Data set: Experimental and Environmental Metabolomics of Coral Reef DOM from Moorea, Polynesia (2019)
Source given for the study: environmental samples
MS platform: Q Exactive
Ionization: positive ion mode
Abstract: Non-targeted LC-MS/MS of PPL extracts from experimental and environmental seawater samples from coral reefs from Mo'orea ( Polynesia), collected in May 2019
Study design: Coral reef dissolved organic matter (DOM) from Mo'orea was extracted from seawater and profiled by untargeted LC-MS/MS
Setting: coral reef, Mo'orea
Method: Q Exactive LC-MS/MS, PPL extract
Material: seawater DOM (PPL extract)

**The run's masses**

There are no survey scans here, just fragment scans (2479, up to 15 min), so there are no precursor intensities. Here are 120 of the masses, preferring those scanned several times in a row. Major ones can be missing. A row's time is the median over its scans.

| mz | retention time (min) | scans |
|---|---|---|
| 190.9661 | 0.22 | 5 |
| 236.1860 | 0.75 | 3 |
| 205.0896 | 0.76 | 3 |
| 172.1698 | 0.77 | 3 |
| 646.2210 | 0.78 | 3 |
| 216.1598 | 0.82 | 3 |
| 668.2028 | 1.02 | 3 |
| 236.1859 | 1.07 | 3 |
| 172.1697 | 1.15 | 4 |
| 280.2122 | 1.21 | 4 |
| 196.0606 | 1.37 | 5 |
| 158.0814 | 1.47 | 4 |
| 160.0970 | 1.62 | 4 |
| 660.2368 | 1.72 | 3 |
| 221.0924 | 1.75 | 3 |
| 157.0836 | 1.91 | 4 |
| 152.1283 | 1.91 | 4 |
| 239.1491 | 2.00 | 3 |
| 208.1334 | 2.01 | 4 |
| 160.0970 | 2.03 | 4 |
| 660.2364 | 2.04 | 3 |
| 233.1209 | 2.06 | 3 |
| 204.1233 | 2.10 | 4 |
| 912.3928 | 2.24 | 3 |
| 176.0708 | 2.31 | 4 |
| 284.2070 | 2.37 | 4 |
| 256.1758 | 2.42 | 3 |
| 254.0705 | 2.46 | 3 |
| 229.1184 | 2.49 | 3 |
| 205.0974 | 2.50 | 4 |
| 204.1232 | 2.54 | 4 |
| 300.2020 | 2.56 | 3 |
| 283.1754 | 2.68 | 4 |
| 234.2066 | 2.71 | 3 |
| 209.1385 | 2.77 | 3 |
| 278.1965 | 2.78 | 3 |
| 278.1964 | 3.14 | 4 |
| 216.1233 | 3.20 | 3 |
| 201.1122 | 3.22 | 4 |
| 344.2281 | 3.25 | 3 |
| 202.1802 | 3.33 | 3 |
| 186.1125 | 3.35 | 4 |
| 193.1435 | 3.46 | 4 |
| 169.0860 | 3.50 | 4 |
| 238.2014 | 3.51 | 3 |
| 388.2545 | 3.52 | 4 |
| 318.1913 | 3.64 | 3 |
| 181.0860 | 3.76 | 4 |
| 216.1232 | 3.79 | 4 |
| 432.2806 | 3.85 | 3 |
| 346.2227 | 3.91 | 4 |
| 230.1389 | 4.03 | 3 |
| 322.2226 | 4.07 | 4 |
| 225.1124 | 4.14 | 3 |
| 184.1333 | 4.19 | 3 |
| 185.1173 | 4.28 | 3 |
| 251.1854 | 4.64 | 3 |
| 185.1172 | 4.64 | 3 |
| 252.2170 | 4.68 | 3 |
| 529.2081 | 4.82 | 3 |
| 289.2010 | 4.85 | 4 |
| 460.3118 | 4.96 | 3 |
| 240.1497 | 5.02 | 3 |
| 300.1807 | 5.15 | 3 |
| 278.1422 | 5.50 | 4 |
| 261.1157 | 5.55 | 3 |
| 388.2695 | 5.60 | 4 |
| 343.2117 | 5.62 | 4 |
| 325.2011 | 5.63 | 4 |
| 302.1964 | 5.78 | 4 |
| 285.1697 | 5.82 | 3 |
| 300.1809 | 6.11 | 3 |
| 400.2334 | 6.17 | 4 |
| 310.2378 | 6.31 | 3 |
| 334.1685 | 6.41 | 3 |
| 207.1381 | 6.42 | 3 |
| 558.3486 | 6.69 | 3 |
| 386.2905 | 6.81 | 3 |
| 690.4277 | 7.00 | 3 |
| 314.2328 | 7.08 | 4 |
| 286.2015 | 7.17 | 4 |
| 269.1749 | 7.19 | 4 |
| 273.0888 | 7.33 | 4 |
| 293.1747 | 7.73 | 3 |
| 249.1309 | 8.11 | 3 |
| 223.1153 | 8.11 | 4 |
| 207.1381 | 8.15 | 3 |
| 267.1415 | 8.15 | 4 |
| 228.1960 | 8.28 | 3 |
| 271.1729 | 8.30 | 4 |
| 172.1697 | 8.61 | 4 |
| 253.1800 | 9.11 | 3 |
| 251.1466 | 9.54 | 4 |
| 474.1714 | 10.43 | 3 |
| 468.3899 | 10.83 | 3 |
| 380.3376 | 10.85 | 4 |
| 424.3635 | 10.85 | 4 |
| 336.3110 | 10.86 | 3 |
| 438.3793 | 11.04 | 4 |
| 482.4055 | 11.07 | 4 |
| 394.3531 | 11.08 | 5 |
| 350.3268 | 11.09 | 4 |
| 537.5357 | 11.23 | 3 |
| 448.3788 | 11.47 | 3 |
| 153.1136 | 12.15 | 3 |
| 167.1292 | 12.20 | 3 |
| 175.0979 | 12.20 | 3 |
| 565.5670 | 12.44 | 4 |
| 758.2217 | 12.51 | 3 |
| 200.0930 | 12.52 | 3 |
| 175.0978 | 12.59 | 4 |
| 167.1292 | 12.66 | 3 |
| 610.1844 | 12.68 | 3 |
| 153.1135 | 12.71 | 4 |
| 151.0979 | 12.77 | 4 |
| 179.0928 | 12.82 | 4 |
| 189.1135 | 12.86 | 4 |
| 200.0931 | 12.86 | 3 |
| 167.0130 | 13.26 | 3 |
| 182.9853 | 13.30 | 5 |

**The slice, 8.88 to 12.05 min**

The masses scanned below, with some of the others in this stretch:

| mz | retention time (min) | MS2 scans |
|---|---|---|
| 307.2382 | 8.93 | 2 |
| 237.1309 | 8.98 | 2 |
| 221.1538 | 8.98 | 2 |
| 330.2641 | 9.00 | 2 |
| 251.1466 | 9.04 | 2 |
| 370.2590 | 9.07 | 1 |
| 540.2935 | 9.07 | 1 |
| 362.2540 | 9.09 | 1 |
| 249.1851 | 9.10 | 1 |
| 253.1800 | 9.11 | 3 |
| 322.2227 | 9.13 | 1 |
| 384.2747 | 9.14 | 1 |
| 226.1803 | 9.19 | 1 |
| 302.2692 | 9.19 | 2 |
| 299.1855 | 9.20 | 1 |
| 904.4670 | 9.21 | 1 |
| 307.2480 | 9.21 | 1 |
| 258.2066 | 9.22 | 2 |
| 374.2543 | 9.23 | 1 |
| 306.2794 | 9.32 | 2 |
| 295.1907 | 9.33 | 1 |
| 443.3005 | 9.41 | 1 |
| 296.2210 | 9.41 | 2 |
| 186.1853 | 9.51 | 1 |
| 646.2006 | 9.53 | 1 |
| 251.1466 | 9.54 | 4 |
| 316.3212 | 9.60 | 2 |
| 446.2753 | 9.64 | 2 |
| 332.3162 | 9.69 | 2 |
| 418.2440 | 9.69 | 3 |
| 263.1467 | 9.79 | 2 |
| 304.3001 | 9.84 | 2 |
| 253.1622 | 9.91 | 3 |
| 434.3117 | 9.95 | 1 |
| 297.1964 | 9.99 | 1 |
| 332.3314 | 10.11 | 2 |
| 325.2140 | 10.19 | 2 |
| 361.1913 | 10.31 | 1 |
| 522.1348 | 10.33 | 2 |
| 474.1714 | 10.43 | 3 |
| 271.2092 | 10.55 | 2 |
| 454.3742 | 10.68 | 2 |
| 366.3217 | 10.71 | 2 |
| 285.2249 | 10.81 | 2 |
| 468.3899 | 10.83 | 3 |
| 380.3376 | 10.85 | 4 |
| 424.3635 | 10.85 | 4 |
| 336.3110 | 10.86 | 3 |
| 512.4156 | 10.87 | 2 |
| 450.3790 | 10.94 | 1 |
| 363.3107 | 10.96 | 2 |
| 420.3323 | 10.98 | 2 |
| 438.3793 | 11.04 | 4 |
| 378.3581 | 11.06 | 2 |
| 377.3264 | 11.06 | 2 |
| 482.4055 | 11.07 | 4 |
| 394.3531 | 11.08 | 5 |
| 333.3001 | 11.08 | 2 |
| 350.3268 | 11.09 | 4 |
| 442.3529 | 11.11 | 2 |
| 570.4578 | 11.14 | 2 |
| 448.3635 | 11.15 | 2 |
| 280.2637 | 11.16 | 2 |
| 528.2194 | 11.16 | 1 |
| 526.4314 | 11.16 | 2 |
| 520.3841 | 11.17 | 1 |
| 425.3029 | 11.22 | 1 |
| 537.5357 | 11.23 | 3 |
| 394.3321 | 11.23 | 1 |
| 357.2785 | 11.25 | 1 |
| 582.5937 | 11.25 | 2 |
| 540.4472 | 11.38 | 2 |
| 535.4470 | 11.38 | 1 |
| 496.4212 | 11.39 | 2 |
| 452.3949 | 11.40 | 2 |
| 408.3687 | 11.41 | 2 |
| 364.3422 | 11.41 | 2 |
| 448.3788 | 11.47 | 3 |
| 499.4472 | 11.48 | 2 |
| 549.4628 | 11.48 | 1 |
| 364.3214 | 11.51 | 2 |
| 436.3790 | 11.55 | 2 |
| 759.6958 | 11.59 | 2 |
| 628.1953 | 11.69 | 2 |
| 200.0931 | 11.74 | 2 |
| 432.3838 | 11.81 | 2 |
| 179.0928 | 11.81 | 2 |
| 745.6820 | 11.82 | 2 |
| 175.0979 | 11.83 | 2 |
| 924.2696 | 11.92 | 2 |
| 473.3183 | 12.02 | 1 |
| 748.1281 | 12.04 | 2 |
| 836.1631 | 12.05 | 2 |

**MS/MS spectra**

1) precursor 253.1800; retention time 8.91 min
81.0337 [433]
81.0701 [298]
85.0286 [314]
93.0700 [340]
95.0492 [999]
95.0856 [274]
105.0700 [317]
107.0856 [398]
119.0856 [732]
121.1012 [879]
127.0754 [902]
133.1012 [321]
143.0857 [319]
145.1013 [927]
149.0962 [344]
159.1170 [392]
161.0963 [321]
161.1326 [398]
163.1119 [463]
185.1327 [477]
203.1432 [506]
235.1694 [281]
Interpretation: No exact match. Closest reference: Dihydroartemisinin, CC1CCC2C(C)C(O)OC3OC4(C)CCC1C32OO4 ([M+H-H2O]+ 267.1591), shifted by -13.9793 (+H2 -O). That gives C15H25O3+. The formula is firmer than the structure.
Peak assignments: 81.0701 C6H9+; 93.0700 C7H9+; 95.0492 C6H7O+; 95.0856 C7H11+; 105.0700 C8H9+; 107.0856 C8H11+; 119.0856 C9H11+; 133.1012 C10H13+; 149.0962 C10H13O+; 159.1170 C12H15+; 161.1326 C12H17+; 163.1119 C11H15O+; 185.1327 C14H17+; 203.1432 C14H19O+; 235.1694 C15H23O2+

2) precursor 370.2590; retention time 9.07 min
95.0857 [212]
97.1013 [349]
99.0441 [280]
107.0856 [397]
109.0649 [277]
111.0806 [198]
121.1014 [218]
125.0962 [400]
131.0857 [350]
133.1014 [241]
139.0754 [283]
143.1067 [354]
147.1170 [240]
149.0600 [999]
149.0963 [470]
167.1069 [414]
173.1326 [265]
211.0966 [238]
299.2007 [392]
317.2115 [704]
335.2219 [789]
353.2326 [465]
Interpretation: C20H36NO5+; most likely C20H32O5 as [M+NH4]+. No structure assigned. Confidence 0.86.
Peak assignments: 95.0857 C7H11+; 97.1013 C7H13+; 99.0441 C5H7O2+; 107.0856 C8H11+; 109.0649 C7H9O+; 111.0806 C7H11O+; 125.0962 C8H13O+; 131.0857 C10H11+; 133.1014 C10H13+; 139.0754 C8H11O2+; 143.1067 C8H15O2+; 147.1170 C11H15+; 149.0600 C9H9O2+; 149.0963 C10H13O+; 167.1069 C10H15O2+; 173.1326 C13H17+; 211.0966 C11H15O4+; 299.2007 C20H27O2+; 317.2115 C20H29O3+; 335.2219 C20H31O4+; 353.2326 C20H33O5+

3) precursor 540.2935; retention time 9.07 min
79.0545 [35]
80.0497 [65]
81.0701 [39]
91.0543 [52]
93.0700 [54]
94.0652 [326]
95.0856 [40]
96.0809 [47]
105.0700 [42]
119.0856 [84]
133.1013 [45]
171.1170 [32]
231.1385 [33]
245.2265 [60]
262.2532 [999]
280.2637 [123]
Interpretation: Best ion formula, uncertain: C24H47NO10P+. Confidence 0.78.
Peak assignments: 80.0497 C5H6N+; 91.0543 C7H7+; 93.0700 C7H9+; 94.0652 C6H8N+; 95.0856 C7H11+; 96.0809 C6H10N+; 105.0700 C8H9+; 119.0856 C9H11+; 133.1013 C10H13+; 245.2265 C18H29+; 262.2532 C18H32N+; 280.2637 C18H34NO+

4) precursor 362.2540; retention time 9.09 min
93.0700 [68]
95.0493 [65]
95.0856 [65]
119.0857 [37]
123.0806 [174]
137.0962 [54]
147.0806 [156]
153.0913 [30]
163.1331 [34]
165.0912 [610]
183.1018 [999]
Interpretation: C18H36NO6+; most likely C18H32O6 as [M+NH4]+. No structure assigned. Confidence 0.99.
Peak assignments: 93.0700 C7H9+; 95.0493 C6H7O+; 95.0856 C7H11+; 123.0806 C8H11O+; 137.0962 C9H13O+; 147.0806 C10H11O+; 165.0912 C10H13O2+; 183.1018 C10H15O3+

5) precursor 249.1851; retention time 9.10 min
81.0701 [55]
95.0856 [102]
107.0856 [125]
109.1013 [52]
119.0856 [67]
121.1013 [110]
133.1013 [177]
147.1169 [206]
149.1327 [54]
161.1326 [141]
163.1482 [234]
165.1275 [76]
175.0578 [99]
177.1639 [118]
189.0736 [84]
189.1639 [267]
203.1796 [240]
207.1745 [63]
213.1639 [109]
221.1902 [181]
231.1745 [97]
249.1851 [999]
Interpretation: Composition C16H25O2+; not identified further. Confidence 1.00.
Peak assignments: 81.0701 C6H9+; 95.0856 C7H11+; 107.0856 C8H11+; 109.1013 C8H13+; 119.0856 C9H11+; 133.1013 C10H13+; 147.1169 C11H15+; 149.1327 C11H17+; 161.1326 C12H17+; 163.1482 C12H19+; 165.1275 C11H17O+; 177.1639 C13H21+; 189.1639 C14H21+; 203.1796 C15H23+; 207.1745 C14H23O+; 213.1639 C16H21+; 221.1902 C15H25O+; 231.1745 C16H23O+; 249.1851 C16H25O2+ (precursor)

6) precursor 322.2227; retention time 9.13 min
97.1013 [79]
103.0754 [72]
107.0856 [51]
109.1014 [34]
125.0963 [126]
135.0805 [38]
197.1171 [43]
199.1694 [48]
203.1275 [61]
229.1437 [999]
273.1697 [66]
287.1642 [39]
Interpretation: C15H32NO6+; most likely C15H28O6 as [M+NH4]+. No structure assigned. Confidence 0.98.
Chance of each structure for C15H28O6 [M+NH4]+: 0.09 bis(2-methoxyethyl) nonanedioate, COCCOC(=O)CCCCCCCC(=O)OCCOC; 0.06 COCCOCCOC(=O)CCCCCCCCC(=O)O (in silico); 0.04 COCCOCCOC(=O)CCCCCCCC(=O)OC (in silico); 0.81 not listed
Peak assignments: 97.1013 C7H13+; 103.0754 C5H11O2+; 107.0856 C8H11+; 125.0963 C8H13O+; 199.1694 C12H23O2+; 203.1275 C10H19O4+; 229.1437 C12H21O4+; 273.1697 C14H25O5+

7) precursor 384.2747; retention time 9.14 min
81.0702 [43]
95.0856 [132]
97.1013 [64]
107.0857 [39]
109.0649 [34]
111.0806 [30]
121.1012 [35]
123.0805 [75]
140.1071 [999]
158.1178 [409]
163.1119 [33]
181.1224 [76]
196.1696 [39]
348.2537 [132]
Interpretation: C21H38NO5+; most likely C21H37NO5 as [M+H]+. No structure assigned. Confidence 0.95.
Chance of each structure for C21H37NO5 [M+H]+: 0.12 O=C(O)CCCCCCCCCCCC(=O)NCC1CCC(C(=O)O)CC1 (in silico); 0.88 not listed
Peak assignments: 81.0702 C6H9+; 95.0856 C7H11+; 97.1013 C7H13+; 123.0805 C8H11O+; 140.1071 C8H14NO+; 158.1178 C8H16NO2+; 181.1224 C11H17O2+; 348.2537 C21H34NO3+

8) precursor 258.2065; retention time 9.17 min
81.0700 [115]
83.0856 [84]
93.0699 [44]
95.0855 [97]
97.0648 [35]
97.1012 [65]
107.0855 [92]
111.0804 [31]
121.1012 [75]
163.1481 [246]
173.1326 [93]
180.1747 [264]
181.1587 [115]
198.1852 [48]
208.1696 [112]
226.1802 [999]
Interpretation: Composition C14H28NO3+; not identified further. Confidence 1.00. Likely class: Fatty Acyls.
Peak assignments: 81.0700 C6H9+; 83.0856 C6H11+; 93.0699 C7H9+; 95.0855 C7H11+; 97.1012 C7H13+; 107.0855 C8H11+; 163.1481 C12H19+; 173.1326 C13H17+; 180.1747 C12H22N+; 181.1587 C12H21O+; 198.1852 C12H24NO+; 208.1696 C13H22NO+; 226.1802 C13H24NO2+

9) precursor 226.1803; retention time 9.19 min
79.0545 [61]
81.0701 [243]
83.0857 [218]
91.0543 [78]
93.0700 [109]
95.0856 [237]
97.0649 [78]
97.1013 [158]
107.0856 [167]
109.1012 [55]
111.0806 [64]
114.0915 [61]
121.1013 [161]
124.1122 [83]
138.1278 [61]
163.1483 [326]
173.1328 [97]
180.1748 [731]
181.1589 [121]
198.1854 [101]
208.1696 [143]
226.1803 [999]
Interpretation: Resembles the [M+H-H2O]+ spectrum of Brassylic acid (O=C(O)CCCCCCCCCCCC(=O)O, m/z 227.1642); the precursor differs by +HN -O. Ion formula C13H24NO2+. Suggests O replaced by NH (such as acid to amide). The link is tentative.
Peak assignments: 79.0545 C6H7+; 81.0701 C6H9+; 83.0857 C6H11+; 91.0543 C7H7+; 93.0700 C7H9+; 95.0856 C7H11+; 97.0649 C6H9O+; 97.1013 C7H13+; 107.0856 C8H11+; 109.1012 C8H13+; 111.0806 C7H11O+; 114.0915 C6H12NO+; 124.1122 C8H14N+; 138.1278 C9H16N+; 163.1483 C12H19+; 173.1328 C13H17+; 180.1748 C12H22N+; 181.1589 C12H21O+; 208.1696 C13H22NO+; 226.1803 C13H24NO2+ (precursor)

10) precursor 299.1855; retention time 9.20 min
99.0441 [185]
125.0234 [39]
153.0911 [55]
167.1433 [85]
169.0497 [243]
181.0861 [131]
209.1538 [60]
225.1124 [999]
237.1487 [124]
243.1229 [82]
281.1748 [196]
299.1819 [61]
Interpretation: Composition C16H27O5+; not identified further. Confidence 0.97.
Peak assignments: 99.0441 C5H7O2+; 153.0911 C9H13O2+; 167.1433 C11H19O+; 169.0497 C8H9O4+; 181.0861 C10H13O3+; 209.1538 C13H21O2+; 225.1124 C12H17O4+; 237.1487 C14H21O3+; 243.1229 C12H19O5+; 281.1748 C16H25O4+

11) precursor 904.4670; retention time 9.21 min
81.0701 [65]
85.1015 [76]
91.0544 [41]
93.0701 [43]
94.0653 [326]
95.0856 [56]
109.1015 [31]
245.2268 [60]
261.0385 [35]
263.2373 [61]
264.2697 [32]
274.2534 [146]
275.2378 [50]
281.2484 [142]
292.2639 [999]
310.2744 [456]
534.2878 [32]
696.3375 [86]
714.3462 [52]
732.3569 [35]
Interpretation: Small ions: 95.0856 C7H11+, 94.0653 C6H8N+, 85.1015 C6H13+, 81.0701 C6H9+. No confident formula. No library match.

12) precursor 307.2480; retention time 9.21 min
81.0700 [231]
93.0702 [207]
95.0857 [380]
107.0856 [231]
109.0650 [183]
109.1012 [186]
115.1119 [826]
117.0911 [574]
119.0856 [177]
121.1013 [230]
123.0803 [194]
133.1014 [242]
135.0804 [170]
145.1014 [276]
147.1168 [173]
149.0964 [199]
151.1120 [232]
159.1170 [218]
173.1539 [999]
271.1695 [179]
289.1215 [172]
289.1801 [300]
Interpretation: C16H35O5+; most likely C16H34O5 as [M+H]+. No structure assigned. Confidence 0.91.
Chance of each structure for C16H34O5 [M+H]+: 0.23 CCCCOCC(C)OCC(C)OCC(C)OCC(C)O; 0.07 2-[2-[2-(2-butoxypropoxy)propoxy]propoxy]propan-1-ol, CCCCOC(C)COC(C)COC(C)COC(C)CO; 0.70 not listed
Peak assignments: 81.0700 C6H9+; 93.0702 C7H9+; 95.0857 C7H11+; 107.0856 C8H11+; 109.0650 C7H9O+; 109.1012 C8H13+; 115.1119 C7H15O+; 117.0911 C6H13O2+; 119.0856 C9H11+; 123.0803 C8H11O+; 133.1014 C10H13+; 135.0804 C9H11O+; 145.1014 C11H13+; 147.1168 C11H15+; 149.0964 C10H13O+; 151.1120 C10H15O+; 159.1170 C12H15+; 173.1539 C10H21O2+

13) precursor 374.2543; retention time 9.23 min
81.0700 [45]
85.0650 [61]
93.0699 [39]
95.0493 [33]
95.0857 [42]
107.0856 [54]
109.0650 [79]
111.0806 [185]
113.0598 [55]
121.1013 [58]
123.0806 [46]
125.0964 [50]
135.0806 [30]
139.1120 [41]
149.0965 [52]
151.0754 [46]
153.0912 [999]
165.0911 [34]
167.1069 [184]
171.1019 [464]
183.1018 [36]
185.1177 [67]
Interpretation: C19H36NO6+; most likely C19H32O6 as [M+NH4]+. No structure assigned. Confidence 0.87.
Peak assignments: 81.0700 C6H9+; 85.0650 C5H9O+; 95.0857 C7H11+; 107.0856 C8H11+; 109.0650 C7H9O+; 111.0806 C7H11O+; 113.0598 C6H9O2+; 123.0806 C8H11O+; 125.0964 C8H13O+; 139.1120 C9H15O+; 149.0965 C10H13O+; 151.0754 C9H11O2+; 153.0912 C9H13O2+; 167.1069 C10H15O2+; 171.1019 C9H15O3+; 185.1177 C10H17O3+

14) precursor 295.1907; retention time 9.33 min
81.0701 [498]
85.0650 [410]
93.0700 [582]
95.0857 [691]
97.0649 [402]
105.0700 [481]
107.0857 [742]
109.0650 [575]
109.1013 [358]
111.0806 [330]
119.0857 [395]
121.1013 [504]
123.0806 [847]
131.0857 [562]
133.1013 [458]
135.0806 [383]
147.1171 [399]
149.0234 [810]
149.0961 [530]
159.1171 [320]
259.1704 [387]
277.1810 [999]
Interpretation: Level 3: related to the [M+H]+ ion of 8-[3-oxo-2-[(E)-pent-2-enyl]cyclopenten-1-yl]octanoic acid, CCC=CCC1=C(CCCCCCCC(=O)O)CCC1=O, with +O -CH2 (+1.9793 Da). That gives C17H26O4 ([M+H]+). Treat the relationship as a lead only.
Peak assignments: 81.0701 C6H9+; 93.0700 C7H9+; 95.0857 C7H11+; 97.0649 C6H9O+; 105.0700 C8H9+; 107.0857 C8H11+; 109.0650 C7H9O+; 109.1013 C8H13+; 111.0806 C7H11O+; 119.0857 C9H11+; 123.0806 C8H11O+; 131.0857 C10H11+; 133.1013 C10H13+; 135.0806 C9H11O+; 147.1171 C11H15+; 149.0961 C10H13O+; 159.1171 C12H15+; 259.1704 C17H23O2+; 277.1810 C17H25O3+

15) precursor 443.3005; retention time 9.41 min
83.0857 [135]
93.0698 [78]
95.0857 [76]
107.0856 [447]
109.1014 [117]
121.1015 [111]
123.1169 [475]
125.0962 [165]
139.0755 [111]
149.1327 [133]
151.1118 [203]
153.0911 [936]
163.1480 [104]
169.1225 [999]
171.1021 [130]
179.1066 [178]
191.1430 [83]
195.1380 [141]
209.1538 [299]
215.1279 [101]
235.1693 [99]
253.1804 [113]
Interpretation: C24H43O7+; most likely C24H42O7 as [M+H]+. No structure assigned. Confidence 0.85.
Peak assignments: 83.0857 C6H11+; 93.0698 C7H9+; 95.0857 C7H11+; 107.0856 C8H11+; 109.1014 C8H13+; 123.1169 C9H15+; 125.0962 C8H13O+; 139.0755 C8H11O2+; 149.1327 C11H17+; 151.1118 C10H15O+; 153.0911 C9H13O2+; 163.1480 C12H19+; 169.1225 C10H17O2+; 171.1021 C9H15O3+; 179.1066 C11H15O2+; 191.1430 C13H19O+; 195.1380 C12H19O2+; 209.1538 C13H21O2+; 215.1279 C11H19O4+; 235.1693 C15H23O2+; 253.1804 C15H25O3+

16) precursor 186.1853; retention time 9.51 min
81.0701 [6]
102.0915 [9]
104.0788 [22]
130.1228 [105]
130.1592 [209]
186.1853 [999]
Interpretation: C11H24NO+; most likely C11H23NO as [M+H]+. No structure assigned. Confidence 0.99. Likely class: Carboxylic acids and derivatives.
Chance of each structure for C11H23NO [M+H]+: 0.20 N,N-dibutylpropanamide, CCCCN(CCCC)C(=O)CC; 0.80 not listed
Peak assignments: 102.0915 C5H12NO+; 130.1228 C7H16NO+; 130.1592 C8H20N+; 186.1853 C11H24NO+ (precursor)

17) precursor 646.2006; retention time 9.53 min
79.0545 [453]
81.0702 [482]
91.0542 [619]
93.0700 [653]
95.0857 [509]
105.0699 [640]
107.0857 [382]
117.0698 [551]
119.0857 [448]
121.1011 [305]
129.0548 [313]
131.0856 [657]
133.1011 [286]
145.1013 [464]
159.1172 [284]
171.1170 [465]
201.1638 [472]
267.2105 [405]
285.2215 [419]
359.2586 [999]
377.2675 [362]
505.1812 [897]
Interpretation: Losses from the precursor: C2H8NO4P to 505.1812. Small ions: 171.1170 C13H15+, 159.1172 C12H15+, 145.1013 C11H13+, 133.1011 C10H13+, 131.0856 C10H11+, 129.0548 C6H9O3+, 119.0857 C9H11+, 117.0698 C9H9+, 107.0857 C8H11+, 105.0699 C8H9+, 95.0857 C7H11+, 93.0700 C7H9+, 91.0542 C7H7+, 81.0702 C6H9+, 79.0545 C6H7+. Possible markers: 91.0542 (benzyl or tropylium). No confident formula. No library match.

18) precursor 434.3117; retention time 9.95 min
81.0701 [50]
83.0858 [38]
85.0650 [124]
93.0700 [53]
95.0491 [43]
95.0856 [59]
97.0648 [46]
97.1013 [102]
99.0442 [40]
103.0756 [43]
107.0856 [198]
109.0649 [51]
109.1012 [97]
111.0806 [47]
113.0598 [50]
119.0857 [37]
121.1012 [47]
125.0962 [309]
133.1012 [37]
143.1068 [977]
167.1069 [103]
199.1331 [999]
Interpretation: C22H44NO7+; most likely C22H40O7 as [M+NH4]+. No structure assigned. Confidence 0.90.
Peak assignments: 81.0701 C6H9+; 85.0650 C5H9O+; 93.0700 C7H9+; 95.0491 C6H7O+; 95.0856 C7H11+; 97.0648 C6H9O+; 97.1013 C7H13+; 103.0756 C5H11O2+; 107.0856 C8H11+; 109.0649 C7H9O+; 109.1012 C8H13+; 111.0806 C7H11O+; 113.0598 C6H9O2+; 125.0962 C8H13O+; 143.1068 C8H15O2+; 167.1069 C10H15O2+; 199.1331 C11H19O3+

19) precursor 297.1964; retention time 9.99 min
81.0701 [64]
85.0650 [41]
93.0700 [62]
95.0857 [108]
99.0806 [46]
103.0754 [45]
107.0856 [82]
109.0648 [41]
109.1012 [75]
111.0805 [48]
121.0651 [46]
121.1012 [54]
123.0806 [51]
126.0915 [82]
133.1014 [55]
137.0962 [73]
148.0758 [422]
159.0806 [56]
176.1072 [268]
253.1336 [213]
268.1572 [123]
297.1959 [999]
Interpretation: C19H25N2O+; most likely C19H24N2O as [M+H]+. No structure assigned. Confidence 0.96. Likely class: Benzene and substituted derivatives.
Peak assignments: 81.0701 C6H9+; 85.0650 C5H9O+; 93.0700 C7H9+; 95.0857 C7H11+; 99.0806 C6H11O+; 107.0856 C8H11+; 109.0648 C7H9O+; 109.1012 C8H13+; 111.0805 C7H11O+; 121.0651 C8H9O+; 123.0806 C8H11O+; 126.0915 C7H12NO+; 133.1014 C10H13+; 137.0962 C9H13O+; 148.0758 C9H10NO+; 159.0806 C11H11O+; 176.1072 C11H14NO+; 253.1336 C16H17N2O+; 268.1572 C17H20N2O+•; 297.1959 C19H25N2O+ (precursor)

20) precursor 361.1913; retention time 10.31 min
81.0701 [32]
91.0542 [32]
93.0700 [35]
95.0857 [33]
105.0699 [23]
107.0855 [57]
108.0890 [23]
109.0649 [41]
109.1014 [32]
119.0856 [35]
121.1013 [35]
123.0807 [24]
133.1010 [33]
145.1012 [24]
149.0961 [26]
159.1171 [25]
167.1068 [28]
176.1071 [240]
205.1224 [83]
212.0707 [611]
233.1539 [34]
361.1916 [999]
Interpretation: C23H25N2O2+; most likely C23H24N2O2 as [M+H]+. No structure assigned. Confidence 0.95.
Peak assignments: 81.0701 C6H9+; 91.0542 C7H7+; 93.0700 C7H9+; 95.0857 C7H11+; 107.0855 C8H11+; 109.0649 C7H9O+; 109.1014 C8H13+; 119.0856 C9H11+; 133.1010 C10H13+; 145.1012 C11H13+; 149.0961 C10H13O+; 159.1171 C12H15+; 167.1068 C10H15O2+; 176.1071 C11H14NO+; 205.1224 C13H17O2+; 212.0707 C13H10NO2+; 233.1539 C15H21O2+; 361.1916 C23H25N2O2+ (precursor)

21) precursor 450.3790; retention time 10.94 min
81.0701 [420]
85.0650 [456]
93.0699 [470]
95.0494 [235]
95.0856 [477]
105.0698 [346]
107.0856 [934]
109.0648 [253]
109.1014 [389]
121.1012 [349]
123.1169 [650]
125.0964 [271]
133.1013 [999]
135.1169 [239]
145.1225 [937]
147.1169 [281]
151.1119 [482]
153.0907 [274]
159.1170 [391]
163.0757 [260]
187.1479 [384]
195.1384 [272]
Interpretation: Composition C24H52NO6+; not identified further. Another ion of the same compound would help confirm this. Confidence 0.97.
Peak assignments: 81.0701 C6H9+; 85.0650 C5H9O+; 93.0699 C7H9+; 95.0494 C6H7O+; 95.0856 C7H11+; 105.0698 C8H9+; 107.0856 C8H11+; 109.0648 C7H9O+; 109.1014 C8H13+; 123.1169 C9H15+; 125.0964 C8H13O+; 133.1013 C10H13+; 135.1169 C10H15+; 145.1225 C8H17O2+; 147.1169 C11H15+; 151.1119 C10H15O+; 153.0907 C9H13O2+; 159.1170 C12H15+; 163.0757 C10H11O2+; 187.1479 C14H19+; 195.1384 C12H19O2+

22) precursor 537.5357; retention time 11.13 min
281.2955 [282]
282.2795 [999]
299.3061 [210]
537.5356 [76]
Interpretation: Likely N-[2-(hexadecanoylamino)ethyl]hexadecanamide, CCCCCCCCCCCCCCCC(=O)NCCNC(=O)CCCCCCCCCCCCCCC or a close isomer (C34H68N2O2, [M+H]+). Confidence 0.73. Likely class: Fatty Acyls.
Peak assignments: 281.2955 C18H37N2+; 282.2795 C18H36NO+; 299.3061 C18H39N2O+; 537.5356 C34H69N2O2+ (precursor)

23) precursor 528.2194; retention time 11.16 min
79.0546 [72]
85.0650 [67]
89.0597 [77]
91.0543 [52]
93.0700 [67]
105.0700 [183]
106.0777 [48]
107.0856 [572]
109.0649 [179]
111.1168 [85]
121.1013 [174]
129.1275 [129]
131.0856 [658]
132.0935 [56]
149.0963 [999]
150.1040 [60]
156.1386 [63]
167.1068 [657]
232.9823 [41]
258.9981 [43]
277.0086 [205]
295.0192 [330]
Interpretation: Small ions: 167.1068 C10H15O2+, 156.1386 C9H18NO+, 149.0963 C10H13O+, 131.0856 C10H11+, 129.1275 C8H17O+, 111.1168 C8H15+, 109.0649 C7H9O+, 107.0856 C8H11+, 105.0700 C8H9+, 93.0700 C7H9+, 91.0543 C7H7+, 89.0597 C4H9O2+, 85.0650 C5H9O+, 79.0546 C6H7+. Formula candidates: C23H34N3O11+ 0.43. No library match.

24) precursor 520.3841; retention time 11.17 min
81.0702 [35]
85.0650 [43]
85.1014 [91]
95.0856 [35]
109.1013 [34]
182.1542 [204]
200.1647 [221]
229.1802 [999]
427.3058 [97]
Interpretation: Best ion formula, uncertain: C27H54NO8+. Confidence 0.85.
Peak assignments: 85.0650 C5H9O+; 85.1014 C6H13+; 182.1542 C11H20NO+; 200.1647 C11H22NO2+; 229.1802 C13H25O3+; 427.3058 C24H43O6+

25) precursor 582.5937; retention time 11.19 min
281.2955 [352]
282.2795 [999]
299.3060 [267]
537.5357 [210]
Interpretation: C36H76N3O2+; most likely C36H72N2O2 as [M+NH4]+. No structure assigned. Confidence 0.76.
Chance of each structure for C36H72N2O2 [M+NH4]+: 0.62 N-[2-(hexadecanoylamino)ethyl]octadecanamide, CCCCCCCCCCCCCCCCCC(=O)NCCNC(=O)CCCCCCCCCCCCCCC; 0.38 not listed
Peak assignments: 281.2955 C18H37N2+; 282.2795 C18H36NO+; 299.3060 C18H39N2O+; 537.5357 C34H69N2O2+

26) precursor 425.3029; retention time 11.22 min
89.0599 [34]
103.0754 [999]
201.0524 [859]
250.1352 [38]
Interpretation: Formula candidates: C21H46O6P+ 0.76. The first would be C21H45O6P as [M+H]+. Under C21H46O6P+: assigned product ions: 201.0524 C5H14O6P+, 103.0754 C5H11O2+. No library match.

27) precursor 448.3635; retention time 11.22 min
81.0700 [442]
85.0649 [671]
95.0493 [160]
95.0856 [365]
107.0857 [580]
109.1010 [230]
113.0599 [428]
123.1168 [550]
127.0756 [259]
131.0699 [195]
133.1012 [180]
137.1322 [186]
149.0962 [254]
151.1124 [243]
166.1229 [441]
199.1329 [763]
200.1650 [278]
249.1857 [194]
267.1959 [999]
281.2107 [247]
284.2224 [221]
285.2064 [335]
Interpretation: Composition C24H50NO6+; not identified further. A better scan would help confirm this. Confidence 0.97.
Peak assignments: 81.0700 C6H9+; 85.0649 C5H9O+; 95.0493 C6H7O+; 95.0856 C7H11+; 107.0857 C8H11+; 109.1010 C8H13+; 113.0599 C6H9O2+; 123.1168 C9H15+; 127.0756 C7H11O2+; 131.0699 C6H11O3+; 133.1012 C10H13+; 137.1322 C10H17+; 149.0962 C10H13O+; 151.1124 C10H15O+; 166.1229 C10H16NO+; 199.1329 C11H19O3+; 200.1650 C11H22NO2+

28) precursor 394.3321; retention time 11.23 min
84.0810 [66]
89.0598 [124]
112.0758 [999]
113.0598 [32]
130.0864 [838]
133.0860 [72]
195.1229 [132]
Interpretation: C24H44NO3+; most likely C24H43NO3 as [M+H]+. No structure assigned. Confidence 0.85.
Peak assignments: 84.0810 C5H10N+; 112.0758 C6H10NO+; 130.0864 C6H12NO2+

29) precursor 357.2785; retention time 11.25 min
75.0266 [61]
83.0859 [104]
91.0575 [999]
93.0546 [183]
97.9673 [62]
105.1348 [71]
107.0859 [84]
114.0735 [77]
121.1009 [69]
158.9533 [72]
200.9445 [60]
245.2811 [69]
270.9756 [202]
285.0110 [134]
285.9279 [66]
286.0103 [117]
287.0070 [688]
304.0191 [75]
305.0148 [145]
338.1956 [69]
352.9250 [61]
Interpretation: Best ion formula, uncertain: C24H37O2+. A better scan would help confirm this. Much of the strong signal is not assigned to this ion.

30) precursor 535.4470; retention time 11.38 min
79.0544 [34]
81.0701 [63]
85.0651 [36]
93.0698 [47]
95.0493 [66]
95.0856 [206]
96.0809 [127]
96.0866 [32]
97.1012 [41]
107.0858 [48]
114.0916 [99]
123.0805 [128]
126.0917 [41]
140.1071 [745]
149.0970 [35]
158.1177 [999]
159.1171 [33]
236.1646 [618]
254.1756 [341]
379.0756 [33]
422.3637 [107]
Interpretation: Composition C32H59N2O4+; not identified further. Confidence 0.96.
Peak assignments: 81.0701 C6H9+; 93.0698 C7H9+; 95.0493 C6H7O+; 95.0856 C7H11+; 96.0809 C6H10N+; 97.1012 C7H13+; 107.0858 C8H11+; 114.0916 C6H12NO+; 123.0805 C8H11O+; 126.0917 C7H12NO+; 140.1071 C8H14NO+; 158.1177 C8H16NO2+; 236.1646 C14H22NO2+; 254.1756 C14H24NO3+; 422.3637 C26H48NO3+

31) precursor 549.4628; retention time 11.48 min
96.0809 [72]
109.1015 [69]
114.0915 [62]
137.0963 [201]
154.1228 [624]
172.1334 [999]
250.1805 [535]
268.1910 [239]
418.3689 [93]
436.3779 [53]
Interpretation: Best ion formula, uncertain: C33H61N2O4+. Another ion of the same compound would help confirm this. Confidence 0.82.
Peak assignments: 96.0809 C6H10N+; 109.1015 C8H13+; 114.0915 C6H12NO+; 137.0963 C9H13O+; 154.1228 C9H16NO+; 172.1334 C9H18NO2+; 250.1805 C15H24NO2+; 268.1910 C15H26NO3+; 418.3689 C27H48NO2+; 436.3779 C27H50NO3+

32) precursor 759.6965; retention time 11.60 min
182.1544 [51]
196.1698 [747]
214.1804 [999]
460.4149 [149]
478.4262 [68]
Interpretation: Formula candidates: C48H91N2O4+ 0.23. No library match.

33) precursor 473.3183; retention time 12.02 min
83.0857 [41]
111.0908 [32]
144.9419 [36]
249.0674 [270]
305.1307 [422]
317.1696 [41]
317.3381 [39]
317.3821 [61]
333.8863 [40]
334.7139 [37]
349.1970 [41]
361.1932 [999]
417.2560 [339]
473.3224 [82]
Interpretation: C29H46O3P+; most likely C29H45O3P as [M+H]+. No structure assigned. Confidence 0.91. Likely class: Benzene and substituted derivatives.
Chance of each structure for C29H45O3P [M+H]+: 0.25 CC(C)(C)c1ccc(OP(C)(=O)Oc2ccc(C(C)(C)C)cc2C(C)(C)C)c(C(C)(C)C)c1; 0.14 bis(2,4-ditert-butylphenyl) methyl phosphite, COP(Oc1ccc(C(C)(C)C)cc1C(C)(C)C)Oc1ccc(C(C)(C)C)cc1C(C)(C)C; 0.11 Cc1cc(C(C)(C)C)c(OP(O)Oc2ccc(C(C)(C)C)cc2C(C)(C)C)c(C(C)(C)C)c1; 0.50 not listed
Peak assignments: 83.0857 C6H11+; 249.0674 C13H14O3P+; 305.1307 C17H22O3P+; 361.1932 C21H30O3P+; 417.2560 C25H38O3P+; 473.3224 C29H46O3P+ (precursor)

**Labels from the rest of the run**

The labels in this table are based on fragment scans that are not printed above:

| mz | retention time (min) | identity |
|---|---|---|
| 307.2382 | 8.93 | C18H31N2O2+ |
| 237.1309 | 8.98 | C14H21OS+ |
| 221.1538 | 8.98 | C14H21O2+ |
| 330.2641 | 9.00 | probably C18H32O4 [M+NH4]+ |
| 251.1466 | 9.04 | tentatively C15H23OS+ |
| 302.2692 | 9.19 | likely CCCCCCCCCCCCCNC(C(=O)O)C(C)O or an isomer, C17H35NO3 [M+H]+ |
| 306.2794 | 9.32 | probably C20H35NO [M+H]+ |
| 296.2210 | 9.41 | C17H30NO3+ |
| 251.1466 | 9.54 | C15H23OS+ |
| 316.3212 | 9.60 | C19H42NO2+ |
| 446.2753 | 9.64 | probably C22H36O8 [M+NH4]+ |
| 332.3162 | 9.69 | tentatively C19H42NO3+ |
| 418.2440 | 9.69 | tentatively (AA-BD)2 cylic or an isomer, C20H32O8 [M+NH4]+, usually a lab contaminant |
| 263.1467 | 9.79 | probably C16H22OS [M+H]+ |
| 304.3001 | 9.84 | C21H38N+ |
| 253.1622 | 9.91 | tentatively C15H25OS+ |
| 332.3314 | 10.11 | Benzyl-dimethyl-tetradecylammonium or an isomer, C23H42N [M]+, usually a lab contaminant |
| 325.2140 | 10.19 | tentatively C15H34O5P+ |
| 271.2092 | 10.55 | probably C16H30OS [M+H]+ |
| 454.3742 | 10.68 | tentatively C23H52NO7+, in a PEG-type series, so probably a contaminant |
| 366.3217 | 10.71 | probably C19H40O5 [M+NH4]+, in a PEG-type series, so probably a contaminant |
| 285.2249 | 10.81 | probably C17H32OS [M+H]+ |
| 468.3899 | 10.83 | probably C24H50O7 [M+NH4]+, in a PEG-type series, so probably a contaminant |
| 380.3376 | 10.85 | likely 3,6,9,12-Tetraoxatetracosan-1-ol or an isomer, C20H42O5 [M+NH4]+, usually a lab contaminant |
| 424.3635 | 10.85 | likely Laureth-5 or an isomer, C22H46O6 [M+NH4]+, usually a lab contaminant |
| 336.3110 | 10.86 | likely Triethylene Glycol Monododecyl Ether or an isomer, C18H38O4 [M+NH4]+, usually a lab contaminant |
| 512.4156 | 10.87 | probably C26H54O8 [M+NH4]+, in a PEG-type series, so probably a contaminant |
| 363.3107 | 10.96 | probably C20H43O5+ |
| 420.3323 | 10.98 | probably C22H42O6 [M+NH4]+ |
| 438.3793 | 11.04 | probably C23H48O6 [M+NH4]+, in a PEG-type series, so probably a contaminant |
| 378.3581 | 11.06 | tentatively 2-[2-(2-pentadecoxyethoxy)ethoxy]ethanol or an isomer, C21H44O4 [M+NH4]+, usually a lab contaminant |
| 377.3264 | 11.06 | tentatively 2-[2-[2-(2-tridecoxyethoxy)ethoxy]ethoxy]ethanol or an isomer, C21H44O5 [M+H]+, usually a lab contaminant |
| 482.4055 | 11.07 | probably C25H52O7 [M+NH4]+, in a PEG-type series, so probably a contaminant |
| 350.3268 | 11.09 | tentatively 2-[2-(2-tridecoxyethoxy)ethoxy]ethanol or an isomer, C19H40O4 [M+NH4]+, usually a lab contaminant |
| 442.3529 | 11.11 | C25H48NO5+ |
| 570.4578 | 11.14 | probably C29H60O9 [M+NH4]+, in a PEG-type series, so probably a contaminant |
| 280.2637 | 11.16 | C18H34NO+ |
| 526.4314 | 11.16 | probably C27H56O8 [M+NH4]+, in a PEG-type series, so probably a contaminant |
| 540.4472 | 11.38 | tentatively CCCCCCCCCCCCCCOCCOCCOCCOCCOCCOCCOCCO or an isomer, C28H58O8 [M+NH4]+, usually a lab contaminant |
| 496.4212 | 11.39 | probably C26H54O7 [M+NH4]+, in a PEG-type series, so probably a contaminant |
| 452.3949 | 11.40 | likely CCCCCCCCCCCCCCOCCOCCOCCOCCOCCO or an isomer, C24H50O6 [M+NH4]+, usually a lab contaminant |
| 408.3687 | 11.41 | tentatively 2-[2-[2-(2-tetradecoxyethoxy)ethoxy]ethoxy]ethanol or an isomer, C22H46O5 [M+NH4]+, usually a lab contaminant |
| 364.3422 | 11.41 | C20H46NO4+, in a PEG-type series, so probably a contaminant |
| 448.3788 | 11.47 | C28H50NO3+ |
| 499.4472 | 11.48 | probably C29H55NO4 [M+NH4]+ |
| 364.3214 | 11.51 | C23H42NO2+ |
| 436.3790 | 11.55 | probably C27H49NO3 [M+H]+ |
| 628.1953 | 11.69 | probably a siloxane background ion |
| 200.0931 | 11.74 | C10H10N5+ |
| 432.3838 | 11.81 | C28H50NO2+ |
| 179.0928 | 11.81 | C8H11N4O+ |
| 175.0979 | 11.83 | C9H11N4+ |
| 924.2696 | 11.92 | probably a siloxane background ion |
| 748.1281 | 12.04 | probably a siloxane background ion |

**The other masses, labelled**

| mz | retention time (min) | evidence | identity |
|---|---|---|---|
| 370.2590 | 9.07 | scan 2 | probably C20H32O5 [M+NH4]+ |
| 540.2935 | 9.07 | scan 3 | tentatively C24H47NO10P+ |
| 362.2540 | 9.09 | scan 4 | probably C18H32O6 [M+NH4]+ |
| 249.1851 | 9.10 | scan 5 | C16H25O2+ |
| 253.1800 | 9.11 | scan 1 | C15H25O3+ |
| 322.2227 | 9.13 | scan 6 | probably C15H28O6 [M+NH4]+ |
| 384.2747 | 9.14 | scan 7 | probably C21H37NO5 [M+H]+ |
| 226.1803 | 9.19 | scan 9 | C13H24NO2+ |
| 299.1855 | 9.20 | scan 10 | C16H27O5+ |
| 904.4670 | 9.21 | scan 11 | not assigned |
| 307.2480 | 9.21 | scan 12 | probably C16H34O5 [M+H]+ |
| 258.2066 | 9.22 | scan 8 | C14H28NO3+ |
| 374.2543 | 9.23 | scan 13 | probably C19H32O6 [M+NH4]+ |
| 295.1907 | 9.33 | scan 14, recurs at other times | probably C17H26O4 [M+H]+ (perhaps background, or a peak's tail) |
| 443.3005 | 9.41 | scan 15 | probably C24H42O7 [M+H]+ |
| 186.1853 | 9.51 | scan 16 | probably C11H23NO [M+H]+ |
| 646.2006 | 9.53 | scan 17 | not assigned |
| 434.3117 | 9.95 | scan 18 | probably C22H40O7 [M+NH4]+ |
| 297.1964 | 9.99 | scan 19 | probably C19H24N2O [M+H]+ |
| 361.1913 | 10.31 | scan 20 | probably C23H24N2O2 [M+H]+ |
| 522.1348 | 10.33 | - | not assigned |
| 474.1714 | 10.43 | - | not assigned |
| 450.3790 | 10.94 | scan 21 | probably C24H52NO6+ |
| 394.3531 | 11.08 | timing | probably [M+NH4]+ of the molecule that gives 377.3264 (C21H44O5), usually a lab contaminant |
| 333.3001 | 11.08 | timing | probably [M+H]+ of the molecule that gives 350.3268 (tentatively 2-[2-(2-tridecoxyethoxy)ethoxy]ethanol or an isomer), usually a lab contaminant |
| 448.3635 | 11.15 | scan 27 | probably C24H50NO6+ |
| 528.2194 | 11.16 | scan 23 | not assigned |
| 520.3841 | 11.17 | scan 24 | tentatively C27H54NO8+ |
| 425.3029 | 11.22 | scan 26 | not assigned |
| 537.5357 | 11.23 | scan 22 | likely N-[2-(hexadecanoylamino)ethyl]hexadecanamide or an isomer, C34H68N2O2 [M+H]+, usually a lab contaminant |
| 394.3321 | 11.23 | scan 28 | probably C24H43NO3 [M+H]+ |
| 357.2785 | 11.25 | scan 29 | tentatively C24H37O2+ (the spectrum may be mixed) |
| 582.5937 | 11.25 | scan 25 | probably C36H72N2O2 [M+NH4]+ |
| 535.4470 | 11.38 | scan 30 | C32H59N2O4+ |
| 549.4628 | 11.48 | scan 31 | tentatively C33H61N2O4+ |
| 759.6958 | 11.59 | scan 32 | not assigned |
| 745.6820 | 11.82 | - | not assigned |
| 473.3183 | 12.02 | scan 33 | probably C29H45O3P [M+H]+ |
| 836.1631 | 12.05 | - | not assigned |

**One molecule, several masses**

- At 11.06 min, 2 masses probably come from one molecule, tentatively 2-[2-[2-(2-tridecoxyethoxy)ethoxy]ethoxy]ethanol or an isomer (C21H44O5), usually a lab contaminant: 377.3264 [M+H]+ and 394.3531 [M+NH4]+.
- At 11.09 min, 2 masses probably come from one molecule, tentatively 2-[2-(2-tridecoxyethoxy)ethoxy]ethanol or an isomer (C19H40O4), usually a lab contaminant: 350.3268 [M+NH4]+ and 333.3001 [M+H]+.